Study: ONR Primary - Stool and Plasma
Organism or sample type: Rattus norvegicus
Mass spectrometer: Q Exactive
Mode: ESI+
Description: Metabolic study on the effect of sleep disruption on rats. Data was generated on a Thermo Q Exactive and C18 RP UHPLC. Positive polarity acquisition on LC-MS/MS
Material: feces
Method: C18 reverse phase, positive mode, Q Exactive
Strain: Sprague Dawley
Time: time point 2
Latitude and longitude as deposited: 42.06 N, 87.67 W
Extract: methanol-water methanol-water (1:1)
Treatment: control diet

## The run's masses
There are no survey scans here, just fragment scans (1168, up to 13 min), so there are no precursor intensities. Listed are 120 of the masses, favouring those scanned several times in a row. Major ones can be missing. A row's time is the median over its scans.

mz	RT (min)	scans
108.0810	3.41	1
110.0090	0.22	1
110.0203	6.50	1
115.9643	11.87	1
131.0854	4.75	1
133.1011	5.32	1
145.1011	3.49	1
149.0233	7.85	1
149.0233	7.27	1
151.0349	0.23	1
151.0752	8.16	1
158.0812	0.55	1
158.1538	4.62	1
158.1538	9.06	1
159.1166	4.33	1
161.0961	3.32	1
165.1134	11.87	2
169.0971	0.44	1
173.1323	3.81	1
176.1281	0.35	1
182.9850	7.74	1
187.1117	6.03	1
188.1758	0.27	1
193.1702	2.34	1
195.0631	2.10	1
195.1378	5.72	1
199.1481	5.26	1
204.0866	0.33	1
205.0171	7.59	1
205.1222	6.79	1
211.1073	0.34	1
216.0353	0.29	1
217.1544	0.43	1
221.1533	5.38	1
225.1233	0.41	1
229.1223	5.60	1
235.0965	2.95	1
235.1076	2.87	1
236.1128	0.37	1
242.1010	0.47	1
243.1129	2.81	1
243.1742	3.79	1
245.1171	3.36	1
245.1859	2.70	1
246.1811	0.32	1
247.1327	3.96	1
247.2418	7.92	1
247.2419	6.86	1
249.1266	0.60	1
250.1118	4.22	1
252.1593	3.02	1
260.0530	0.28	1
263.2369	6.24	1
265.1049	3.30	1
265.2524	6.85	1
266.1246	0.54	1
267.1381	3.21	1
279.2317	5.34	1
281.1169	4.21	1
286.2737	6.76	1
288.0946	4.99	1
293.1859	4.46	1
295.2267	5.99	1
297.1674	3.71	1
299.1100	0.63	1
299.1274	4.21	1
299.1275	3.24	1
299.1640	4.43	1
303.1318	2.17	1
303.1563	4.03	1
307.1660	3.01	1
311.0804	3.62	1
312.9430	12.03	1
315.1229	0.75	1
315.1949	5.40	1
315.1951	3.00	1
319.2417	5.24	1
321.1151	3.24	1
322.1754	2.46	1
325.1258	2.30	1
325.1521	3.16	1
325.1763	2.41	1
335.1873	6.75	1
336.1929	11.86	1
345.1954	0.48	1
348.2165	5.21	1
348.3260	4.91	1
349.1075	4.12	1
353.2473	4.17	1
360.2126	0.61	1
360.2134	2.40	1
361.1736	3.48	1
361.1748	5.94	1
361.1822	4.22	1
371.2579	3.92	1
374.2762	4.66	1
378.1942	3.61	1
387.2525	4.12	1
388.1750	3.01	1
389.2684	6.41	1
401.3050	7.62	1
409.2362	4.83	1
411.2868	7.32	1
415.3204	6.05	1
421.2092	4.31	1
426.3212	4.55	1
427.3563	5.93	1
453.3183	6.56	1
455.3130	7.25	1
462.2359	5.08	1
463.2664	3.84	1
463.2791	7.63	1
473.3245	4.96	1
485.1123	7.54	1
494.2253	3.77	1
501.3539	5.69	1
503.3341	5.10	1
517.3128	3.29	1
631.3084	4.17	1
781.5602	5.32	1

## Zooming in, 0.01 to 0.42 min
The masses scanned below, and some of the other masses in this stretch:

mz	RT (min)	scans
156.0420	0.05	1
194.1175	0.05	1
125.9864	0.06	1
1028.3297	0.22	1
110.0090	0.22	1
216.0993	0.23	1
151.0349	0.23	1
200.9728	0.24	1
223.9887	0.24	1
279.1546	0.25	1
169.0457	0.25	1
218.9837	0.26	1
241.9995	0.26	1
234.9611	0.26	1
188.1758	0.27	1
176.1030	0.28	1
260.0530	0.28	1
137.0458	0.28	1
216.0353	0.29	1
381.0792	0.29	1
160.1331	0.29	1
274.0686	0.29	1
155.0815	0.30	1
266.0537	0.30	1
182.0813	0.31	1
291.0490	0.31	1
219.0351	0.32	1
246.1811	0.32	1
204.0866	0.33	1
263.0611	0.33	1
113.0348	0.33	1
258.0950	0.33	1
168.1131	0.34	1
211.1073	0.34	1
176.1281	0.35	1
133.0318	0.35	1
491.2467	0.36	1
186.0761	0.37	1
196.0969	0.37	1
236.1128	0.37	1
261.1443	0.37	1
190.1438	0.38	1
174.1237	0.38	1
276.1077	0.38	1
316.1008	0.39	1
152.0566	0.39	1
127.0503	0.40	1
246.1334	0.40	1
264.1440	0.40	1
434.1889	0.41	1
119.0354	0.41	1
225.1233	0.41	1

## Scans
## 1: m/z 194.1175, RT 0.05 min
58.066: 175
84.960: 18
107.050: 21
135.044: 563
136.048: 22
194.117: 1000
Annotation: [M]+ of C11H16NO2; best candidate, uncertain: (4-carboxyphenyl)methyl-trimethylazanium, C[N+](C)(C)Cc1ccc(C(=O)O)cc1.
Annotated peaks: 58.066 C3H8N+ loss of C8H8O2; 135.044 C8H7O2+ loss of C3H9N; 194.117 C11H16NO2+ precursor
Structure candidates for C11H16NO2 [M]+, most likely first: (4-carboxyphenyl)methyl-trimethylazanium, C[N+](C)(C)Cc1ccc(C(=O)O)cc1 (0.58); (3-carboxyphenyl)methyl-trimethylazanium, C[N+](C)(C)Cc1cccc(C(=O)O)c1 (0.06); something else (0.36)

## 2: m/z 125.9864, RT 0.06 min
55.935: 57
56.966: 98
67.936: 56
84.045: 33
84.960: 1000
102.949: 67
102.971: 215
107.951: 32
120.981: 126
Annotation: Reads as calcium adduct ion (CaC3H4NO2+).

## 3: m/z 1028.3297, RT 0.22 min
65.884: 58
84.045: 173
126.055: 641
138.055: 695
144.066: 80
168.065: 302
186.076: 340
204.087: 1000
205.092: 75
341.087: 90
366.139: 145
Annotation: Tentative composition C38H62NO31+.
Annotated peaks: 84.045 C4H6NO+; 126.055 C6H8NO2+; 138.055 C7H8NO2+; 144.066 C6H10NO3+; 168.065 C8H10NO3+; 186.076 C8H12NO4+; 204.087 C8H14NO5+; 341.087 C15H17O9+; 366.139 C14H24NO10+

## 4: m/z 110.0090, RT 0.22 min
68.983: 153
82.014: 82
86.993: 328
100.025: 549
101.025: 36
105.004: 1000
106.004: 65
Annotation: Reads as magnesium adduct ion (MgC3H4NO2+).

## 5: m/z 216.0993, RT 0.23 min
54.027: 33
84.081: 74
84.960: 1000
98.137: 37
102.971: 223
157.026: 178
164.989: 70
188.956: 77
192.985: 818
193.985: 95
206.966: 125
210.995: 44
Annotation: Tentative composition C11H15NNaO2+. A better scan would help confirm this. Some main peaks are unassigned, so the spectrum may be mixed.

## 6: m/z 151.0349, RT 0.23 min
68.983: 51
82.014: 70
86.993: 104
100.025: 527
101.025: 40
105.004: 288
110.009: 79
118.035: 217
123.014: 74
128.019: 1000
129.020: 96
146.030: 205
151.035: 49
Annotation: Reads as magnesium adduct ion (MgC5H7N2O2+).

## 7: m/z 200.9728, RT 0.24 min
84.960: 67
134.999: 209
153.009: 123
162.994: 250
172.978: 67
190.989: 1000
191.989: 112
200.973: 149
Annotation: Reads as magnesium adduct ion (MgC8H3NO2S+).

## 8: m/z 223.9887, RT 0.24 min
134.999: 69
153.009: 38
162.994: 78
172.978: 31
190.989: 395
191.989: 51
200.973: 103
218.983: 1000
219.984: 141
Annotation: Likely metal adduct ion.

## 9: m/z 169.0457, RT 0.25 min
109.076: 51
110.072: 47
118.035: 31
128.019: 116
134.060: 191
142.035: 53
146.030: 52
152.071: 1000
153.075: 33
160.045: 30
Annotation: Reads as magnesium adduct ion (MgC5H9N2O3+). A better scan would help confirm this.

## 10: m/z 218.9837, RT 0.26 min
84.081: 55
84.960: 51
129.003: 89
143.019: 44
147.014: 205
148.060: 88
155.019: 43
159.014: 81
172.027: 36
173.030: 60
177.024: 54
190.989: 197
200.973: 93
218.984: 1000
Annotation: Likely inorganic or metal-containing ion. A better scan would help confirm this.

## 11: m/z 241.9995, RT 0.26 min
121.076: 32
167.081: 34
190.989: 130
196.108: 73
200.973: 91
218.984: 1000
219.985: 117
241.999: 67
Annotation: Likely inorganic or metal-containing ion.

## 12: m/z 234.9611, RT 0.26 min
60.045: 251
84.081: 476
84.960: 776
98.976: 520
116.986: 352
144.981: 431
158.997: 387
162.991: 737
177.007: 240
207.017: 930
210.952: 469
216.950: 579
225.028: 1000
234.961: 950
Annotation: Likely inorganic or metal-containing ion. A better scan would help confirm this.

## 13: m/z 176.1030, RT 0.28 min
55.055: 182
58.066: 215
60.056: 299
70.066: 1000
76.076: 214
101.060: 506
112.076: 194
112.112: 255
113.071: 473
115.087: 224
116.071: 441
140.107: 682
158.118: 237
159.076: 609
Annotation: [M+H]+ of C6H13N3O3, probably Citrulline, NC(=O)NCCCC(N)C(=O)O. Likely class: Carboxylic acids and derivatives.
Annotated peaks: 55.055 C4H7+ loss of C2H7N3O3; 58.066 C3H8N+ loss of C3H6N2O3; 70.066 C4H8N+ loss of C2H6N2O3; 76.076 C3H10NO+ loss of C3H4N2O2; 101.060 C5H9O2+ loss of CH5N3O; 113.071 C5H9N2O+ loss of CH5NO2; 115.087 C5H11N2O+ loss of CH3NO2; 116.071 C5H10NO2+ loss of CH4N2O; 159.076 C6H11N2O3+ loss of NH3
Structure candidates for C6H13N3O3 [M+H]+, most likely first: Citrulline, NC(=O)NCCCC(N)C(=O)O (0.87); something else (0.13)

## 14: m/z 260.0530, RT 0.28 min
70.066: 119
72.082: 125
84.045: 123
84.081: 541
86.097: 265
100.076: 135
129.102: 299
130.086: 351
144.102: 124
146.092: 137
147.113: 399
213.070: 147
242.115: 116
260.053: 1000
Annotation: Tentative composition C8H15KNO6+. Another ion of the same compound would help confirm this.

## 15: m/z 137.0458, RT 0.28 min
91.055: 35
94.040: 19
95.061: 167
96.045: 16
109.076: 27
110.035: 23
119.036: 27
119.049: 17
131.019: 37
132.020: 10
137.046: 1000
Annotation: Likely formula C5H4N4O ([M+H]+, ion C5H5N4O+).

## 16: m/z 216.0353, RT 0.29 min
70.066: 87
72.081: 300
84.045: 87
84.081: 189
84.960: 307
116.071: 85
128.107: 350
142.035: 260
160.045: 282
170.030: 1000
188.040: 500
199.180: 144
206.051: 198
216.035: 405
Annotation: Neutral losses: CO to 188.040, CH2O2 to 170.030, C2H2O3 to 142.035. No confident formula. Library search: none.

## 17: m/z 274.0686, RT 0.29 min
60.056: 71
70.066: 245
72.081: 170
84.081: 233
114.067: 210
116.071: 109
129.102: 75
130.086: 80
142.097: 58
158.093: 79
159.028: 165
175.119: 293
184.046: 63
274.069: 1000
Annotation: Tentative composition C9H17KNO6+. Another ion of the same compound would help confirm this.

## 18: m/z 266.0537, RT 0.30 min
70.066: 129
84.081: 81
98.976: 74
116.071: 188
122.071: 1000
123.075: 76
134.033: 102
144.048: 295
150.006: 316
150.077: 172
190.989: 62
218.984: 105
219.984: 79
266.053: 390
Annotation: [M+K]+ of C9H13N3O4; best candidate, uncertain: Deoxycytidine, N=c1ccn(C2CC(O)C(CO)O2)c(O)n1. A better scan would help confirm this.
Annotated peaks: 70.066 C4H8N+ loss of C5H5KN2O4; 84.081 C5H10N+ loss of C4H3KN2O4; 116.071 C5H10NO2+ loss of C4H3KN2O2; 122.071 C6H8N3+ loss of C3H5KO4; 150.006 C4H5KN3O+ loss of C5H8O3; 266.053 C9H13KN3O4+ precursor
Structure candidates for C9H13N3O4 [M+K]+, most likely first: Deoxycytidine, N=c1ccn(C2CC(O)C(CO)O2)c(O)n1 (0.55); something else (0.45)

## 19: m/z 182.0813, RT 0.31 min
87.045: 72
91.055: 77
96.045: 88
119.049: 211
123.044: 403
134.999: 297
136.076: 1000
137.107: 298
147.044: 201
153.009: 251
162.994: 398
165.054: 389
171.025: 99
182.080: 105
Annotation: [M+H]+ of C9H11NO3, probably Tyrosine, NC(Cc1ccc(O)cc1)C(=O)O.
Annotated peaks: 87.045 C4H7O2+ loss of C5H5NO; 91.055 C7H7+ benzyl/tropylium; 96.045 C5H6NO+ loss of C4H6O2; 119.049 C8H7O+ loss of CH5NO2; 123.044 C7H7O2+ loss of C2H5NO; 136.076 C8H10NO+ tyrosine immonium; 147.044 C9H7O2+ loss of H2O + NH3; 165.054 C9H9O3+ loss of NH3; 182.080 C9H12NO3+ precursor
Structure candidates for C9H11NO3 [M+H]+, most likely first: Tyrosine, NC(Cc1ccc(O)cc1)C(=O)O (0.77); something else (0.23)

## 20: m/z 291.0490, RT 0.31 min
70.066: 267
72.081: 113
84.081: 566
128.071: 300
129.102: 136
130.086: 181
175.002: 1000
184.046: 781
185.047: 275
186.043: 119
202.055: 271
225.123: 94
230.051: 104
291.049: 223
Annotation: Tentative composition C10H12KN4O4+. Another ion of the same compound would help confirm this.
Annotated peaks: 70.066 C4H8N+; 72.081 C4H10N+; 84.081 C5H10N+; 128.071 C6H10NO2+ loss of C4H2KN3O2; 175.002 C5H4KN4O+ loss of C5H8O3; 186.043 C8H9KN3+ loss of C2H3NO4; 291.049 C10H12KN4O4+ precursor

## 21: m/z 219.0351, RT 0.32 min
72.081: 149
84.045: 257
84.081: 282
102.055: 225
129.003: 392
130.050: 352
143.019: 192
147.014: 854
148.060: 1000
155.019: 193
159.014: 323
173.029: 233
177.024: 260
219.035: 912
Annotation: Neutral losses: C2H2O to 177.024, CH2O2 to 173.029, C2H4O2 to 159.014, CH2O2 + H2O to 155.019. No confident formula. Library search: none.

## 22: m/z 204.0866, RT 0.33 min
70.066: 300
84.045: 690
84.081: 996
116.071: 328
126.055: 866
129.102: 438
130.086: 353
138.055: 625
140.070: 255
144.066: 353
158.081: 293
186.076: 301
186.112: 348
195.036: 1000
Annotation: Ion formula C8H14NO5+; adduct and structure open. Possibly formed in the source.
Annotated peaks: 70.066 C4H8N+ loss of C4H6O5; 84.045 C4H6NO+ loss of C4H8O4; 84.081 C5H10N+ loss of C3H4O5; 116.071 C5H10NO2+ loss of C3H4O3; 126.055 C6H8NO2+ loss of C2H6O3; 130.086 C6H12NO2+ loss of C2H2O3; 138.055 C7H8NO2+; 140.070 C7H10NO2+ loss of CH2O2 + H2O; 144.066 C6H10NO3+ loss of C2H4O2; 158.081 C7H12NO3+ loss of CH2O2; 186.076 C8H12NO4+ loss of H2O

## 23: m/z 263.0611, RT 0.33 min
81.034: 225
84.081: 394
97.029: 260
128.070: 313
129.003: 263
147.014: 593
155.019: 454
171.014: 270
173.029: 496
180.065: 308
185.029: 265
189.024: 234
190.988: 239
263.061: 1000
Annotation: No confident formula. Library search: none.

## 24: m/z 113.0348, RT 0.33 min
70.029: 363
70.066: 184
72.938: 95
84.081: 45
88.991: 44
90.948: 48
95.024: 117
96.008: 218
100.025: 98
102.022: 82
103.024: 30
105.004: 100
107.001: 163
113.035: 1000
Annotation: Likely formula C4H4N2O2 ([M+H]+, ion C4H5N2O2+).

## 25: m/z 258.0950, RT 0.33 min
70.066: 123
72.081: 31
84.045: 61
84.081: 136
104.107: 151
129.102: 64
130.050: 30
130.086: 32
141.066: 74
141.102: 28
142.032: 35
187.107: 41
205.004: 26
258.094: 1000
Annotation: Likely formula C9H17NO6 ([M+Na]+, ion C9H17NNaO6+). Another ion of the same compound would help confirm this.
Annotated peaks: 70.066 C4H8N+ loss of C5H9NaO6; 72.081 C4H10N+ loss of C5H7NaO6; 84.045 C4H6NO+ loss of C5H11NaO5; 84.081 C5H10N+ loss of C4H7NaO6; 104.107 C5H14NO+ loss of C4H3NaO5; 130.050 C5H8NO3+ loss of C4H9NaO3; 130.086 C6H12NO2+ loss of C3H5NaO4; 258.094 C9H17NNaO6+ precursor

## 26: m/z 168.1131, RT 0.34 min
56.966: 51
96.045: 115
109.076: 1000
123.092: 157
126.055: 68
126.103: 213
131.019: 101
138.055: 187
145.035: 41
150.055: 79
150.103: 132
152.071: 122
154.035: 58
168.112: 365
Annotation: Likely formula C8H13N3O ([M+H]+, ion C8H14N3O+).
Annotated peaks: 96.045 C5H6NO+ loss of C3H8N2; 109.076 C6H9N2+ loss of C2H5NO; 123.092 C7H11N2+ loss of CH3NO; 126.103 C6H12N3+ loss of C2H2O; 150.103 C8H12N3+ loss of H2O; 168.112 C8H14N3O+ precursor

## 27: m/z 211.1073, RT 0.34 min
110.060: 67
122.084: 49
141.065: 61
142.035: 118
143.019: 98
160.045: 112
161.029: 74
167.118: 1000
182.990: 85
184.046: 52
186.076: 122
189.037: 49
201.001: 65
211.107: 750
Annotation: Tentative composition C10H15N2O3+.
Annotated peaks: 110.060 C6H8NO+ loss of C4H7NO2; 141.065 C6H9N2O2+ loss of C4H6O; 167.118 C9H15N2O+ loss of CO2; 211.107 C10H15N2O3+ precursor

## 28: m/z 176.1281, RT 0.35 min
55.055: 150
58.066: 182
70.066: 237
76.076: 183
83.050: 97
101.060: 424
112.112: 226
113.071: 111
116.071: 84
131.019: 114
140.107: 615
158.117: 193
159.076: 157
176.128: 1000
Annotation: [M+H]+ of C8H17NO3; best candidate, uncertain: 5-(2-hydroxypropylamino)pentanoic acid, CC(O)CNCCCCC(=O)O.
Annotated peaks: 55.055 C4H7+ loss of C4H11NO3; 58.066 C3H8N+ loss of C5H10O3; 70.066 C4H8N+ loss of C4H10O3; 76.076 C3H10NO+ loss of C5H8O2; 83.050 C5H7O+; 101.060 C5H9O2+ loss of C3H9NO; 112.112 C7H14N+ loss of CH2O2 + H2O; 116.071 C5H10NO2+ loss of C3H8O; 140.107 C8H14NO+ loss of 2 H2O; 158.117 C8H16NO2+ loss of H2O; 176.128 C8H18NO3+ precursor
Structure candidates for C8H17NO3 [M+H]+, most likely first: 5-(2-hydroxypropylamino)pentanoic acid, CC(O)CNCCCCC(=O)O (0.62); 5-(3-hydroxypropylamino)pentanoic acid, O=C(O)CCCCNCCCO (0.09); something else (0.29)

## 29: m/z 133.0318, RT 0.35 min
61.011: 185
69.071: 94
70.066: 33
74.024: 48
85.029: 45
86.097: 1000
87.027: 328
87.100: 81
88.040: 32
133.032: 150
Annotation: Neutral losses: CH2O2 to 87.027. Fragments with one fitting formula: 69.071 C5H9+. No confident formula. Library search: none.

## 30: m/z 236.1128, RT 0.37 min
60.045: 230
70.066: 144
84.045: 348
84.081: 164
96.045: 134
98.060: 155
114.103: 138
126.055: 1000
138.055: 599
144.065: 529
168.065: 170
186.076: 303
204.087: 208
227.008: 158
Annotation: Comes out with scan 25, and together they fit one molecule, C9H17NO6, as [M+Na]+ there and [M+H]+ here. [M+H]+ of C9H17NO6; probably Methyl 2-acetamido-2-deoxy-glucopyranoside, COC1OC(CO)C(O)C(O)C1NC(C)=O or a near isomer.
Annotated peaks: 60.045 C2H6NO+ loss of C7H12O5; 70.066 C4H8N+ loss of C5H10O6; 84.045 C4H6NO+ loss of C5H12O5; 84.081 C5H10N+ loss of C4H8O6; 96.045 C5H6NO+; 98.060 C5H8NO+ loss of C4H10O5; 126.055 C6H8NO2+; 138.055 C7H8NO2+; 144.065 C6H10NO3+ loss of C3H8O3; 168.065 C8H10NO3+; 186.076 C8H12NO4+; 204.087 C8H14NO5+ loss of CH4O
Structure candidates for C9H17NO6 [M+H]+, most likely first: Methyl 2-acetamido-2-deoxy-glucopyranoside, COC1OC(CO)C(O)C(O)C1NC(C)=O (0.28); COC1OC(CO)C(O)C(NC(C)=O)C1O (0.04); COC1OC(C(O)CO)C(O)C1NC(C)=O (0.03); something else (0.65)

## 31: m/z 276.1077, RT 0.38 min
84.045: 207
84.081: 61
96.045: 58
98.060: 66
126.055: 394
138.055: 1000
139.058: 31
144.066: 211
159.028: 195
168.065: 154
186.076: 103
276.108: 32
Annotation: Ion formula C11H18NO7+; adduct and structure open. Likely class: Organooxygen compounds.
Annotated peaks: 84.045 C4H6NO+ loss of C7H12O6; 84.081 C5H10N+ loss of C6H8O7; 96.045 C5H6NO+ loss of C6H12O6; 98.060 C5H8NO+ loss of C6H10O6; 126.055 C6H8NO2+ loss of C5H10O5; 138.055 C7H8NO2+ loss of C4H10O5; 144.066 C6H10NO3+ loss of C5H8O4; 168.065 C8H10NO3+ loss of C3H8O4; 186.076 C8H12NO4+ loss of C3H6O3; 276.108 C11H18NO7+ precursor

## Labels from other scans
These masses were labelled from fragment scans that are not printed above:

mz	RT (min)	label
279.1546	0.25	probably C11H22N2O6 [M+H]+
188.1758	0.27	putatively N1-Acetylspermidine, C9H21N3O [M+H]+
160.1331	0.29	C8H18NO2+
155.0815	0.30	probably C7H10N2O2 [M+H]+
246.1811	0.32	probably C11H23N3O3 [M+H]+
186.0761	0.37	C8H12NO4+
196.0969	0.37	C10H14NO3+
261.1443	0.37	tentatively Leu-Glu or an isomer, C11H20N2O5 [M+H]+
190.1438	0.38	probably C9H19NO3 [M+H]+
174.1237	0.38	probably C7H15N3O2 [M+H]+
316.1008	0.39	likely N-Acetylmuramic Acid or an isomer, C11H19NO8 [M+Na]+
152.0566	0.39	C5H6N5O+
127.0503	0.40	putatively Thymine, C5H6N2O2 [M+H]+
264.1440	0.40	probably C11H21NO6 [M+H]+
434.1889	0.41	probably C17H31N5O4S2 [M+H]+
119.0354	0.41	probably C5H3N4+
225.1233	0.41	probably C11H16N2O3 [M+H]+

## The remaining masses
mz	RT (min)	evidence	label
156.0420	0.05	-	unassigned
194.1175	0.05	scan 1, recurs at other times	tentatively (4-carboxyphenyl)methyl-trimethylazanium, C11H16NO2 [M]+, usually a lab contaminant (perhaps background, or a peak's tail)
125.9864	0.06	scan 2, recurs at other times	probably a calcium adduct ion (perhaps background, or a peak's tail)
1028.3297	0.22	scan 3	tentatively C38H62NO31+
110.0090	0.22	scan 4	probably a magnesium adduct ion
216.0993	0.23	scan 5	tentatively C11H15NNaO2+ (the spectrum may be mixed)
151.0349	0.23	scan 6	probably a magnesium adduct ion
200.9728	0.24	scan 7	probably a magnesium adduct ion
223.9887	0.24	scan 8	probably a metal adduct ion
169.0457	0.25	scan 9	probably a magnesium adduct ion
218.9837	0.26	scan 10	probably an inorganic or metal-containing ion
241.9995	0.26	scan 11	probably an inorganic or metal-containing ion
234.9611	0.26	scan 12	probably an inorganic or metal-containing ion
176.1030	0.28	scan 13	likely Citrulline, C6H13N3O3 [M+H]+
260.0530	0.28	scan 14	tentatively C8H15KNO6+
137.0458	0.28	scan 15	probably C5H4N4O [M+H]+
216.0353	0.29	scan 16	unassigned
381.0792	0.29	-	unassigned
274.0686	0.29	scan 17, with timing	probably [M+K]+ of the molecule that gives 236.1128 (likely Methyl 2-acetamido-2-deoxy-glucopyranoside or an isomer)
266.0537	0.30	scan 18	tentatively Deoxycytidine, C9H13N3O4 [M+K]+
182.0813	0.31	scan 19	likely Tyrosine, C9H11NO3 [M+H]+
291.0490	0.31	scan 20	tentatively C10H12KN4O4+
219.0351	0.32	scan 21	unassigned
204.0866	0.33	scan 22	C8H14NO5+
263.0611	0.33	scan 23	unassigned
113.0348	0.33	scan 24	probably C4H4N2O2 [M+H]+
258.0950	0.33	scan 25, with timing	probably [M+Na]+ of the molecule that gives 236.1128 (likely Methyl 2-acetamido-2-deoxy-glucopyranoside or an isomer)
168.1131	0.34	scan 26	probably C8H13N3O [M+H]+
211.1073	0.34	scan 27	tentatively C10H15N2O3+
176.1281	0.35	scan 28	tentatively 5-(2-hydroxypropylamino)pentanoic acid, C8H17NO3 [M+H]+
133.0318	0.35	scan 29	unassigned
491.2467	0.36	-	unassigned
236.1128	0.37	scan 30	likely Methyl 2-acetamido-2-deoxy-glucopyranoside or an isomer, C9H17NO6 [M+H]+
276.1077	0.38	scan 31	C11H18NO7+
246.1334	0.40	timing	probably [M+H-H2O]+ of the molecule that gives 264.1440 (C11H21NO6)

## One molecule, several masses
- At 0.37 min, 3 masses probably come from one molecule, likely Methyl 2-acetamido-2-deoxy-glucopyranoside or an isomer (C9H17NO6): 236.1128 [M+H]+, 258.0950 [M+Na]+ and 274.0686 [M+K]+.
- At 0.40 min, 2 masses probably come from one molecule, C11H21NO6: 264.1440 [M+H]+ and 246.1334 [M+H-H2O]+.